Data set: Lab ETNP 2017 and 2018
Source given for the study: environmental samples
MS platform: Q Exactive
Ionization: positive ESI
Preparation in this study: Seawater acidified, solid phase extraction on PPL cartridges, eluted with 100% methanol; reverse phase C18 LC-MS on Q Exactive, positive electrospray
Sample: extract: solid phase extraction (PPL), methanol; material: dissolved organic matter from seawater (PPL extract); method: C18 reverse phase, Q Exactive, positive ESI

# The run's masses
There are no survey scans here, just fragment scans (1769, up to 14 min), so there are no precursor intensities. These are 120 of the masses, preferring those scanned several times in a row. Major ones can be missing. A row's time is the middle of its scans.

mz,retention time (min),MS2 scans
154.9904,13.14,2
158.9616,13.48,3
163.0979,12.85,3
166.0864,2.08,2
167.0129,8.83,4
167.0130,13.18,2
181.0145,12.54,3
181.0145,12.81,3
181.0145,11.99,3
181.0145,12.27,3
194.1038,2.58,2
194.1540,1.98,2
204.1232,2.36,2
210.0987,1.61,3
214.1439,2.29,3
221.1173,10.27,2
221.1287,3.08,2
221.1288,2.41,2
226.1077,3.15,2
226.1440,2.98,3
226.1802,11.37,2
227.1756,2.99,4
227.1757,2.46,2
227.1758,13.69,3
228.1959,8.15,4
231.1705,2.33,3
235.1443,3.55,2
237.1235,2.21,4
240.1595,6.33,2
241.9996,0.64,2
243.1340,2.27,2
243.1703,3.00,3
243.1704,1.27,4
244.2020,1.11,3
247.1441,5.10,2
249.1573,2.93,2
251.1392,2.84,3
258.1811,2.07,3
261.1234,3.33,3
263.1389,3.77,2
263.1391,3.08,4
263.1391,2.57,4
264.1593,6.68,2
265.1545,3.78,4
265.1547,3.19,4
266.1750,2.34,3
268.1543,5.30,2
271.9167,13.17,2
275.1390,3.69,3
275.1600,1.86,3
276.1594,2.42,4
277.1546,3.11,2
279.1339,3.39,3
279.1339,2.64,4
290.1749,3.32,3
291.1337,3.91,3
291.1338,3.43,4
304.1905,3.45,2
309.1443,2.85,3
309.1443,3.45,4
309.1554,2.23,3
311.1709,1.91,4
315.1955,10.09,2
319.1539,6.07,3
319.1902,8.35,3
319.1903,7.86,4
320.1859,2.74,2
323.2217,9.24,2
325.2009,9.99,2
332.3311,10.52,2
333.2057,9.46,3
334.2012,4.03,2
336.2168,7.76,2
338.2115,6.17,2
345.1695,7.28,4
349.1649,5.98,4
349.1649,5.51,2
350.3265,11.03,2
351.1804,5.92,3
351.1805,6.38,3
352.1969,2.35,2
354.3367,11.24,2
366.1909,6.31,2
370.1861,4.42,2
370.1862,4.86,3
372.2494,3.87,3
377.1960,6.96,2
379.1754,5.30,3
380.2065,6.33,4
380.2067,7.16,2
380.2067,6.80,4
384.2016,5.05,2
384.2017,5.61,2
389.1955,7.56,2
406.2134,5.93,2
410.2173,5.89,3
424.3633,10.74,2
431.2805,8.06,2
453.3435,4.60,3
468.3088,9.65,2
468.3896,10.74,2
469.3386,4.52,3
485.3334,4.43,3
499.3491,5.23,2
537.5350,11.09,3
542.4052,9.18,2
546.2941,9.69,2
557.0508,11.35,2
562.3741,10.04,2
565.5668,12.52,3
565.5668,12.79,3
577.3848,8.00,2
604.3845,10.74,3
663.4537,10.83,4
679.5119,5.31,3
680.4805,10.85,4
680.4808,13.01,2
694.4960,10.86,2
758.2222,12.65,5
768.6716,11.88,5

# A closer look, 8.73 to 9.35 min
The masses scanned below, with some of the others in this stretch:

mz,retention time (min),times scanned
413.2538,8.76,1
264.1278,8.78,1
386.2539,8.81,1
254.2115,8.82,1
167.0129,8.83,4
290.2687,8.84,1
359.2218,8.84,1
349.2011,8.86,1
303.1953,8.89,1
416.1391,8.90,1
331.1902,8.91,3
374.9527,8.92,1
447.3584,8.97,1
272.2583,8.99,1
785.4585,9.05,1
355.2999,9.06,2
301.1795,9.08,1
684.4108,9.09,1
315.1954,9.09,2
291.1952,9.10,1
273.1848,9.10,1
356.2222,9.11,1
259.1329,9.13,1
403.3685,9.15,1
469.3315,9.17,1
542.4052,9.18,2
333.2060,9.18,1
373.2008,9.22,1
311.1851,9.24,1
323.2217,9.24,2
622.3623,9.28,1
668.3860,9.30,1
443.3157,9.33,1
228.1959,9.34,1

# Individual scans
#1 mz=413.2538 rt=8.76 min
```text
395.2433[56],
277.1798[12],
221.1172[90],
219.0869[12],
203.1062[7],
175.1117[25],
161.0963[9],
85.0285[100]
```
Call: Tentative composition C22H37O7+.
Annotated peaks:
- 85.0285 C4H5O2+
- 161.0963 C11H13O+
- 175.1117 C12H15O+
- 203.1062 C13H15O2+
- 219.0869 C9H15O6+
- 221.1172 C13H17O3+
- 277.1798 C17H25O3+
- 395.2433 C22H35O6+

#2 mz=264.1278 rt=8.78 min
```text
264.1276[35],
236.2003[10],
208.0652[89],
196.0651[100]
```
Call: Likely formula C12H17N5S ([M+H]+, ion C12H18N5S+). Likely class: Imidazopyrimidines.
Chance of each structure for C12H17N5S [M+H]+:
- CSc1nc(NCC=C(C)C)c2ncn(C)c2n1: 0.50
- CSc1nc(NCC=C(C)C)c2c(ncn2C)n1: 0.09
- CSc1nc(NCC=C(C)C)c2n[nH]c(C)c2n1: 0.03
- other: 0.38
Annotated peaks:
- 196.0651 C7H10N5S+
- 208.0652 C8H10N5S+
- 264.1276 C12H18N5S+ (precursor)

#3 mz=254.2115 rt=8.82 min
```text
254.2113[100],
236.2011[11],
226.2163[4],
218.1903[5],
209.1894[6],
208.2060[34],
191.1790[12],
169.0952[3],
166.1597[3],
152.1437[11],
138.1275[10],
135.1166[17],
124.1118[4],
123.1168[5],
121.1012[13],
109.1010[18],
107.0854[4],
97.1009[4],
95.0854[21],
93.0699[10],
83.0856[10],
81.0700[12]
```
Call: Composition C15H28NO2+; not identified further.
Annotated peaks:
- 81.0700 C6H9+
- 83.0856 C6H11+
- 93.0699 C7H9+
- 95.0854 C7H11+
- 97.1009 C7H13+
- 107.0854 C8H11+
- 109.1010 C8H13+
- 121.1012 C9H13+
- 123.1168 C9H15+
- 124.1118 C8H14N+
- 135.1166 C10H15+
- 138.1275 C9H16N+
- 152.1437 C10H18N+
- 166.1597 C11H20N+
- 191.1790 C14H23+
- 208.2060 C14H26N+
- 209.1894 C14H25O+
- 218.1903 C15H24N+
- 226.2163 C14H28NO+
- 236.2011 C15H26NO+
- 254.2113 C15H28NO2+ (precursor)

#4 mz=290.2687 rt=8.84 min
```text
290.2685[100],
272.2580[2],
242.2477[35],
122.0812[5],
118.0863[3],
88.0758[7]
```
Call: Likely formula C16H35NO3 ([M+H]+, ion C16H36NO3+). Likely class: Organonitrogen compounds.
Chance of each structure for C16H35NO3 [M+H]+:
- N,N-bis(2-hydroxyethyl)dodecan-1-amine oxide, CCCCCCCCCCCC[N+]([O-])(CCO)CCO: 0.46
- other: 0.54
Annotated peaks:
- 88.0758 C4H10NO+
- 118.0863 C5H12NO2+
- 122.0812 C4H12NO3+
- 242.2477 C15H32NO+
- 272.2580 C16H34NO2+
- 290.2685 C16H36NO3+ (precursor)

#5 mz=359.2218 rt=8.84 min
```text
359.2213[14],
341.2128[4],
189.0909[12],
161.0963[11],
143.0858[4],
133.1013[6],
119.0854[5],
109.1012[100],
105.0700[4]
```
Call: Composition C22H31O4+; not identified further.
Annotated peaks:
- 105.0700 C8H9+
- 109.1012 C8H13+
- 119.0854 C9H11+
- 133.1013 C10H13+
- 143.0858 C11H11+
- 161.0963 C11H13O+
- 189.0909 C12H13O2+
- 359.2213 C22H31O4+ (precursor)

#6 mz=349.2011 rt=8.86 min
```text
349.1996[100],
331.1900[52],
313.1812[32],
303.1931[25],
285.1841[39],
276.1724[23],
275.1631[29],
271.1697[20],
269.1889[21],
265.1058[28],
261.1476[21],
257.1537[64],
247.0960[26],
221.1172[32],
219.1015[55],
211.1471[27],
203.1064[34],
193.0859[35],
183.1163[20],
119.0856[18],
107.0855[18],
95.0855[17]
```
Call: Composition C20H29O5+; not identified further.
Annotated peaks:
- 95.0855 C7H11+
- 107.0855 C8H11+
- 119.0856 C9H11+
- 183.1163 C14H15+
- 193.0859 C11H13O3+
- 203.1064 C13H15O2+
- 211.1471 C16H19+
- 219.1015 C13H15O3+
- 221.1172 C13H17O3+
- 247.0960 C14H15O4+
- 257.1537 C17H21O2+
- 261.1476 C16H21O3+
- 269.1889 C19H25O+
- 271.1697 C18H23O2+
- 275.1631 C17H23O3+
- 276.1724 C17H24O3+•
- 285.1841 C19H25O2+
- 331.1900 C20H27O4+
- 349.1996 C20H29O5+ (precursor)

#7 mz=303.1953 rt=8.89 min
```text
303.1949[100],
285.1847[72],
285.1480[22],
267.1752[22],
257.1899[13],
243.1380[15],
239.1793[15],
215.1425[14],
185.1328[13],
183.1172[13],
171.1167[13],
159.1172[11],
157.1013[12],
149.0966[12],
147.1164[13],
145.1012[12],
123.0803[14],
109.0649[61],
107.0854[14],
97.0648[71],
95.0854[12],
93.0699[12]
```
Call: Composition C19H27O3+; not identified further. Likely class: Steroids and steroid derivatives.
Annotated peaks:
- 93.0699 C7H9+
- 95.0854 C7H11+
- 97.0648 C6H9O+
- 107.0854 C8H11+
- 109.0649 C7H9O+
- 123.0803 C8H11O+
- 145.1012 C11H13+
- 147.1164 C11H15+
- 149.0966 C10H13O+
- 157.1013 C12H13+
- 159.1172 C12H15+
- 171.1167 C13H15+
- 183.1172 C14H15+
- 185.1328 C14H17+
- 215.1425 C15H19O+
- 239.1793 C18H23+
- 243.1380 C16H19O2+
- 257.1899 C18H25O+
- 267.1752 C19H23O+
- 285.1847 C19H25O2+
- 303.1949 C19H27O3+ (precursor)

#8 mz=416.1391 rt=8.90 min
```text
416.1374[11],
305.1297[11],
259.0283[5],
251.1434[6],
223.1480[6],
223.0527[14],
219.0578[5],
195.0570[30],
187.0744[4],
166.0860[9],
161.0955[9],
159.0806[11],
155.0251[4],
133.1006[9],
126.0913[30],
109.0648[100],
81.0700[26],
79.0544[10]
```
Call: Tentative composition C20H28Cl2NO4+.
Annotated peaks:
- 79.0544 C6H7+
- 81.0700 C6H9+
- 109.0648 C7H9O+
- 126.0913 C7H12NO+
- 133.1006 C10H13+
- 155.0251 C8H8ClO+
- 159.0806 C11H11O+
- 161.0955 C11H13O+
- 166.0860 C9H12NO2+
- 187.0744 C12H11O2+
- 195.0570 C11H12ClO+
- 219.0578 C13H12ClO+
- 223.0527 C12H12ClO2+
- 223.1480 C17H19+
- 251.1434 C18H19O+
- 259.0283 C12H13Cl2O2+
- 305.1297 C18H22ClO2+
- 416.1374 C20H28Cl2NO4+ (precursor)

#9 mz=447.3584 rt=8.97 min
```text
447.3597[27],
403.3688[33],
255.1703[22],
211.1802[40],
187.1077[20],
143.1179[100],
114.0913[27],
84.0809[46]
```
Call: Composition C27H47N2O3+; not identified further.
Annotated peaks:
- 84.0809 C5H10N+
- 114.0913 C6H12NO+
- 143.1179 C7H15N2O+
- 187.1077 C8H15N2O3+
- 211.1802 C12H23N2O+
- 255.1703 C13H23N2O3+
- 403.3688 C26H47N2O+
- 447.3597 C27H47N2O3+ (precursor)

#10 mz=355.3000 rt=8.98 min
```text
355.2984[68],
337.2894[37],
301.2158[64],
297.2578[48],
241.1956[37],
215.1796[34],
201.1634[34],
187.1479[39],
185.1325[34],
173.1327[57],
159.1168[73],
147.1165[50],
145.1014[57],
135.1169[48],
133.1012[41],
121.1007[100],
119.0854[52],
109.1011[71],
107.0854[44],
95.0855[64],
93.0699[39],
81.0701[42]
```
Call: Composition C25H39O+; not identified further.
Annotated peaks:
- 81.0701 C6H9+
- 93.0699 C7H9+
- 95.0855 C7H11+
- 107.0854 C8H11+
- 109.1011 C8H13+
- 119.0854 C9H11+
- 121.1007 C9H13+
- 133.1012 C10H13+
- 135.1169 C10H15+
- 145.1014 C11H13+
- 147.1165 C11H15+
- 159.1168 C12H15+
- 173.1327 C13H17+
- 185.1325 C14H17+
- 187.1479 C14H19+
- 201.1634 C15H21+
- 215.1796 C16H23+
- 241.1956 C18H25+
- 297.2578 C22H33+
- 337.2894 C25H37+
- 355.2984 C25H39O+ (precursor)

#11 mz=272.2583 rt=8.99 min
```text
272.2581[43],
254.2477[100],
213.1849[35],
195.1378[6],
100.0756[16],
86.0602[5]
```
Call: Composition C16H34NO2+; not identified further.
Annotated peaks:
- 86.0602 C4H8NO+
- 100.0756 C5H10NO+
- 213.1849 C13H25O2+
- 254.2477 C16H32NO+
- 272.2581 C16H34NO2+ (precursor)

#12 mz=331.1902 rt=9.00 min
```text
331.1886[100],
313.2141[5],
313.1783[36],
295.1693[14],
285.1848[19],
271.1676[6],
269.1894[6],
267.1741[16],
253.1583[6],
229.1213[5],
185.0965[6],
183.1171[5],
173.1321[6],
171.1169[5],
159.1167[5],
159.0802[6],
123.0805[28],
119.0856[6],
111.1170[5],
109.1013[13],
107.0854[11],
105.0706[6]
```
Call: Composition C20H27O4+; not identified further.
Chance of each structure for C20H26O4 [M+H]+:
- Sarcostolide C, CC1=CC(=O)CC2=CC(OC2=O)C(C(C)C)CC(=O)C(C)=CCC1: 0.19
- CC1=CC23OC2C(C)CC3C(=O)C2(C)C(=O)CC(C)(C)C2CC1=O: 0.05
- other: 0.76
Annotated peaks:
- 105.0706 C8H9+
- 107.0854 C8H11+
- 109.1013 C8H13+
- 111.1170 C8H15+
- 119.0856 C9H11+
- 123.0805 C8H11O+
- 159.0802 C11H11O+
- 159.1167 C12H15+
- 171.1169 C13H15+
- 173.1321 C13H17+
- 183.1171 C14H15+
- 185.0965 C13H13O+
- 229.1213 C15H17O2+
- 253.1583 C18H21O+
- 267.1741 C19H23O+
- 269.1894 C19H25O+
- 285.1848 C19H25O2+
- 295.1693 C20H23O2+
- 331.1886 C20H27O4+ (precursor)

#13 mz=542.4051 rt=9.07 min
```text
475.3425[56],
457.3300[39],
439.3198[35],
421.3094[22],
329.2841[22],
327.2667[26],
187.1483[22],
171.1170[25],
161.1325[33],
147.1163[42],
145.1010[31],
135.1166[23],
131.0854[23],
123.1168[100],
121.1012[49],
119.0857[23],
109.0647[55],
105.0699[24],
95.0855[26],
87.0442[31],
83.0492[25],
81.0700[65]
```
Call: Likely formula C30H52O7 ([M+NH4]+, ion C30H56NO7+).
Chance of each structure for C30H52O7 [M+NH4]+:
- Cubensic acid, CCC(C)CC(C=C(C)C(O)C(C)C=CC(O)C(C)C=CC(O)C(C)C=C(C)C(O)C(C)C(=O)O)CO: 0.13
- other: 0.87
Annotated peaks:
- 81.0700 C6H9+
- 83.0492 C5H7O+
- 87.0442 C4H7O2+
- 95.0855 C7H11+
- 105.0699 C8H9+
- 109.0647 C7H9O+
- 119.0857 C9H11+
- 121.1012 C9H13+
- 123.1168 C9H15+
- 131.0854 C10H11+
- 135.1166 C10H15+
- 145.1010 C11H13+
- 147.1163 C11H15+
- 161.1325 C12H17+
- 171.1170 C13H15+
- 187.1483 C14H19+
- 439.3198 C29H43O3+
- 457.3300 C29H45O4+
- 475.3425 C29H47O5+

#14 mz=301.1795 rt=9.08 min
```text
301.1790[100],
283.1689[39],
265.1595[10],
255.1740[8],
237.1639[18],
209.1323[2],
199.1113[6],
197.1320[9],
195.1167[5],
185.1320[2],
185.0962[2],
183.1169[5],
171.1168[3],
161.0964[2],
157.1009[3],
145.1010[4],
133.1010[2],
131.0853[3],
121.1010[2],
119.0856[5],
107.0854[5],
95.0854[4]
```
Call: Level 3: related to the [M+H-H2O]+ ion of 5,9-dimethyltetracyclo[11.2.1.0,.0,]hexadecane-5,14-dicarboxylic acid, CC1(C(=O)O)CCCC2(C)C3CCC4CC3(CCC12)CC4C(=O)O, with -CH4 (-16.0313 Da). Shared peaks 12, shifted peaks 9. That gives C19H25O3+. The scaffold is a hypothesis.
Annotated peaks:
- 95.0854 C7H11+
- 107.0854 C8H11+
- 119.0856 C9H11+
- 121.1010 C9H13+
- 131.0853 C10H11+
- 133.1010 C10H13+
- 145.1010 C11H13+
- 157.1009 C12H13+
- 171.1168 C13H15+
- 183.1169 C14H15+
- 185.1320 C14H17+
- 195.1167 C15H15+
- 197.1320 C15H17+
- 199.1113 C14H15O+
- 237.1639 C18H21+
- 255.1740 C18H23O+
- 265.1595 C19H21O+
- 283.1689 C19H23O2+
- 301.1790 C19H25O3+ (precursor)

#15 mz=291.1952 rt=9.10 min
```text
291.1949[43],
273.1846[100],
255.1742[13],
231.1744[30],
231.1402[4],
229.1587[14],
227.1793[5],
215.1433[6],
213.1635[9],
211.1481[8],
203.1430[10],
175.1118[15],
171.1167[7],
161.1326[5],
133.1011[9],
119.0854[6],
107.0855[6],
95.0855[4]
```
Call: Likely formula C18H26O3 ([M+H]+, ion C18H27O3+).
Annotated peaks:
- 95.0855 C7H11+
- 107.0855 C8H11+
- 119.0854 C9H11+
- 133.1011 C10H13+
- 161.1326 C12H17+
- 171.1167 C13H15+
- 175.1118 C12H15O+
- 203.1430 C14H19O+
- 211.1481 C16H19+
- 213.1635 C16H21+
- 215.1433 C15H19O+
- 227.1793 C17H23+
- 229.1587 C16H21O+
- 231.1744 C16H23O+
- 255.1742 C18H23O+
- 273.1846 C18H25O2+
- 291.1949 C18H27O3+ (precursor)

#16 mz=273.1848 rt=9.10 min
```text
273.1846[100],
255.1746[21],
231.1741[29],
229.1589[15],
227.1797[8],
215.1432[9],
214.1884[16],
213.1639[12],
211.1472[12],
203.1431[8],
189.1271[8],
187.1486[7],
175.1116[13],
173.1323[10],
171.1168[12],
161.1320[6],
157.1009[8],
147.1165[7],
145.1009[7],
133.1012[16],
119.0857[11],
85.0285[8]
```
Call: Elutes with scan 15, and the two masses fit one molecule, C18H26O3, as [M+H]+ there and [M+H-H2O]+ here. So this ion is probably C18H25O2+.
Annotated peaks:
- 85.0285 C4H5O2+
- 119.0857 C9H11+
- 133.1012 C10H13+
- 145.1009 C11H13+
- 147.1165 C11H15+
- 157.1009 C12H13+
- 161.1320 C12H17+
- 171.1168 C13H15+
- 173.1323 C13H17+
- 175.1116 C12H15O+
- 187.1486 C14H19+
- 189.1271 C13H17O+
- 203.1431 C14H19O+
- 211.1472 C16H19+
- 213.1639 C16H21+
- 215.1432 C15H19O+
- 227.1797 C17H23+
- 229.1589 C16H21O+
- 231.1741 C16H23O+
- 255.1746 C18H23O+
- 273.1846 C18H25O2+ (precursor)

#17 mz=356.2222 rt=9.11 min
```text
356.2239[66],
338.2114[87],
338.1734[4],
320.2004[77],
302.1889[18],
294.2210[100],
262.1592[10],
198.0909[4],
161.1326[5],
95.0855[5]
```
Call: Composition C22H30NO3+; not identified further.
Annotated peaks:
- 95.0855 C7H11+
- 161.1326 C12H17+
- 198.0909 C13H12NO+
- 262.1592 C19H20N+
- 294.2210 C21H28N+
- 320.2004 C22H26NO+
- 338.2114 C22H28NO2+
- 356.2239 C22H30NO3+ (precursor)

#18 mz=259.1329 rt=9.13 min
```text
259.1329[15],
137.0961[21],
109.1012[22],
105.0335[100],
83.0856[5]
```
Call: Composition C16H19O3+; not identified further.
Annotated peaks:
- 83.0856 C6H11+
- 105.0335 C7H5O+
- 109.1012 C8H13+
- 137.0961 C9H13O+
- 259.1329 C16H19O3+ (precursor)

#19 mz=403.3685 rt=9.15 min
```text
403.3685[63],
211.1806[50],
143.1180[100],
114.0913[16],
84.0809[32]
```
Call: Likely formula C26H46N2O ([M+H]+, ion C26H47N2O+).
Annotated peaks:
- 84.0809 C5H10N+
- 114.0913 C6H12NO+
- 143.1180 C7H15N2O+
- 211.1806 C12H23N2O+
- 403.3685 C26H47N2O+ (precursor)

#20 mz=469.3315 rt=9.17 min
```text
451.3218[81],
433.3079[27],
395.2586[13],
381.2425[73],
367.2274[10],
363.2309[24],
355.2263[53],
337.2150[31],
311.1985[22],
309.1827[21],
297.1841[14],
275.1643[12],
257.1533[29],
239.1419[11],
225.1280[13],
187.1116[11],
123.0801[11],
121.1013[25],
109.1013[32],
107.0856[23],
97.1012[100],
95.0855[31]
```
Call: Composition C30H45O4+; not identified further.
Annotated peaks:
- 95.0855 C7H11+
- 97.1012 C7H13+
- 107.0856 C8H11+
- 109.1013 C8H13+
- 121.1013 C9H13+
- 123.0801 C8H11O+
- 187.1116 C13H15O+
- 225.1280 C16H17O+
- 257.1533 C17H21O2+
- 275.1643 C17H23O3+
- 297.1841 C20H25O2+
- 337.2150 C23H29O2+
- 355.2263 C23H31O3+
- 367.2274 C24H31O3+
- 381.2425 C25H33O3+
- 395.2586 C26H35O3+
- 451.3218 C30H43O3+

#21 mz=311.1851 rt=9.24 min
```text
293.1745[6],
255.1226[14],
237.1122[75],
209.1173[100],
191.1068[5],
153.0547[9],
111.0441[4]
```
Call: Likely formula C17H26O5 ([M+H]+, ion C17H27O5+).
Annotated peaks:
- 111.0441 C6H7O2+
- 153.0547 C8H9O3+
- 191.1068 C12H15O2+
- 209.1173 C12H17O3+
- 237.1122 C13H17O4+
- 255.1226 C13H19O5+
- 293.1745 C17H25O4+

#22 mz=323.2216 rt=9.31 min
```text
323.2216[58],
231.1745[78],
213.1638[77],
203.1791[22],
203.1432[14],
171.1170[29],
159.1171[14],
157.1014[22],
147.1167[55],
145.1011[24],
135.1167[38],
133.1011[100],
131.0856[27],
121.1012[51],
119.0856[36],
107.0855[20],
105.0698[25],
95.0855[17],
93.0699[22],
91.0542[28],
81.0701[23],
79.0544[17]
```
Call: Composition C19H31O4+; not identified further.
Annotated peaks:
- 79.0544 C6H7+
- 81.0701 C6H9+
- 91.0542 C7H7+
- 93.0699 C7H9+
- 95.0855 C7H11+
- 105.0698 C8H9+
- 107.0855 C8H11+
- 119.0856 C9H11+
- 121.1012 C9H13+
- 131.0856 C10H11+
- 133.1011 C10H13+
- 135.1167 C10H15+
- 145.1011 C11H13+
- 147.1167 C11H15+
- 157.1014 C12H13+
- 159.1171 C12H15+
- 171.1170 C13H15+
- 203.1432 C14H19O+
- 203.1791 C15H23+
- 213.1638 C16H21+
- 231.1745 C16H23O+
- 323.2216 C19H31O4+ (precursor)

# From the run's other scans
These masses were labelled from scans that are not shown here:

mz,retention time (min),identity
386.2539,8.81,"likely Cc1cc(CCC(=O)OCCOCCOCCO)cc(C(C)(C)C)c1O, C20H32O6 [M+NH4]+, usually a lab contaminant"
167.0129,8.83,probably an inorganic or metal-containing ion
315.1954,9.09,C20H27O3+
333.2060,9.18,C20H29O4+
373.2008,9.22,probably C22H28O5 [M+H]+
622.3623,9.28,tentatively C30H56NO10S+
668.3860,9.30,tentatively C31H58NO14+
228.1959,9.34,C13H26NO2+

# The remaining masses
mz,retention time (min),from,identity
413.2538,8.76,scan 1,tentatively C22H37O7+
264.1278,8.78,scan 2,probably C12H17N5S [M+H]+
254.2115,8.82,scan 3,C15H28NO2+
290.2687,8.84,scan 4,probably C16H35NO3 [M+H]+
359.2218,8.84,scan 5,C22H31O4+
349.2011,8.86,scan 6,C20H29O5+
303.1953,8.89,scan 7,C19H27O3+
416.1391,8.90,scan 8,tentatively C20H28Cl2NO4+
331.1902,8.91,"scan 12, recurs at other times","C20H27O4+ (perhaps background, or a peak's tail)"
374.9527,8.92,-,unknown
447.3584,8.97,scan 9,C27H47N2O3+
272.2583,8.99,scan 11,C16H34NO2+
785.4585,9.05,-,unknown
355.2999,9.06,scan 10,C25H39O+
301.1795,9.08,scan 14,C19H25O3+
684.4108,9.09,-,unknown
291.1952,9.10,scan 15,probably C18H26O3 [M+H]+
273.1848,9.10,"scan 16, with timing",probably [M+H-H2O]+ of the molecule that gives 291.1952 (C18H26O3)
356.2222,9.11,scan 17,C22H30NO3+
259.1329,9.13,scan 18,C16H19O3+
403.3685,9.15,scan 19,probably C26H46N2O [M+H]+
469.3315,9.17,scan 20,C30H45O4+
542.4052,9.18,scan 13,probably C30H52O7 [M+NH4]+
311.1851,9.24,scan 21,probably C17H26O5 [M+H]+
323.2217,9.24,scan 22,C19H31O4+
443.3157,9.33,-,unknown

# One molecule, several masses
- At 9.10 min, 2 masses probably come from one molecule, C18H26O3: 291.1952 [M+H]+ and 273.1848 [M+H-H2O]+.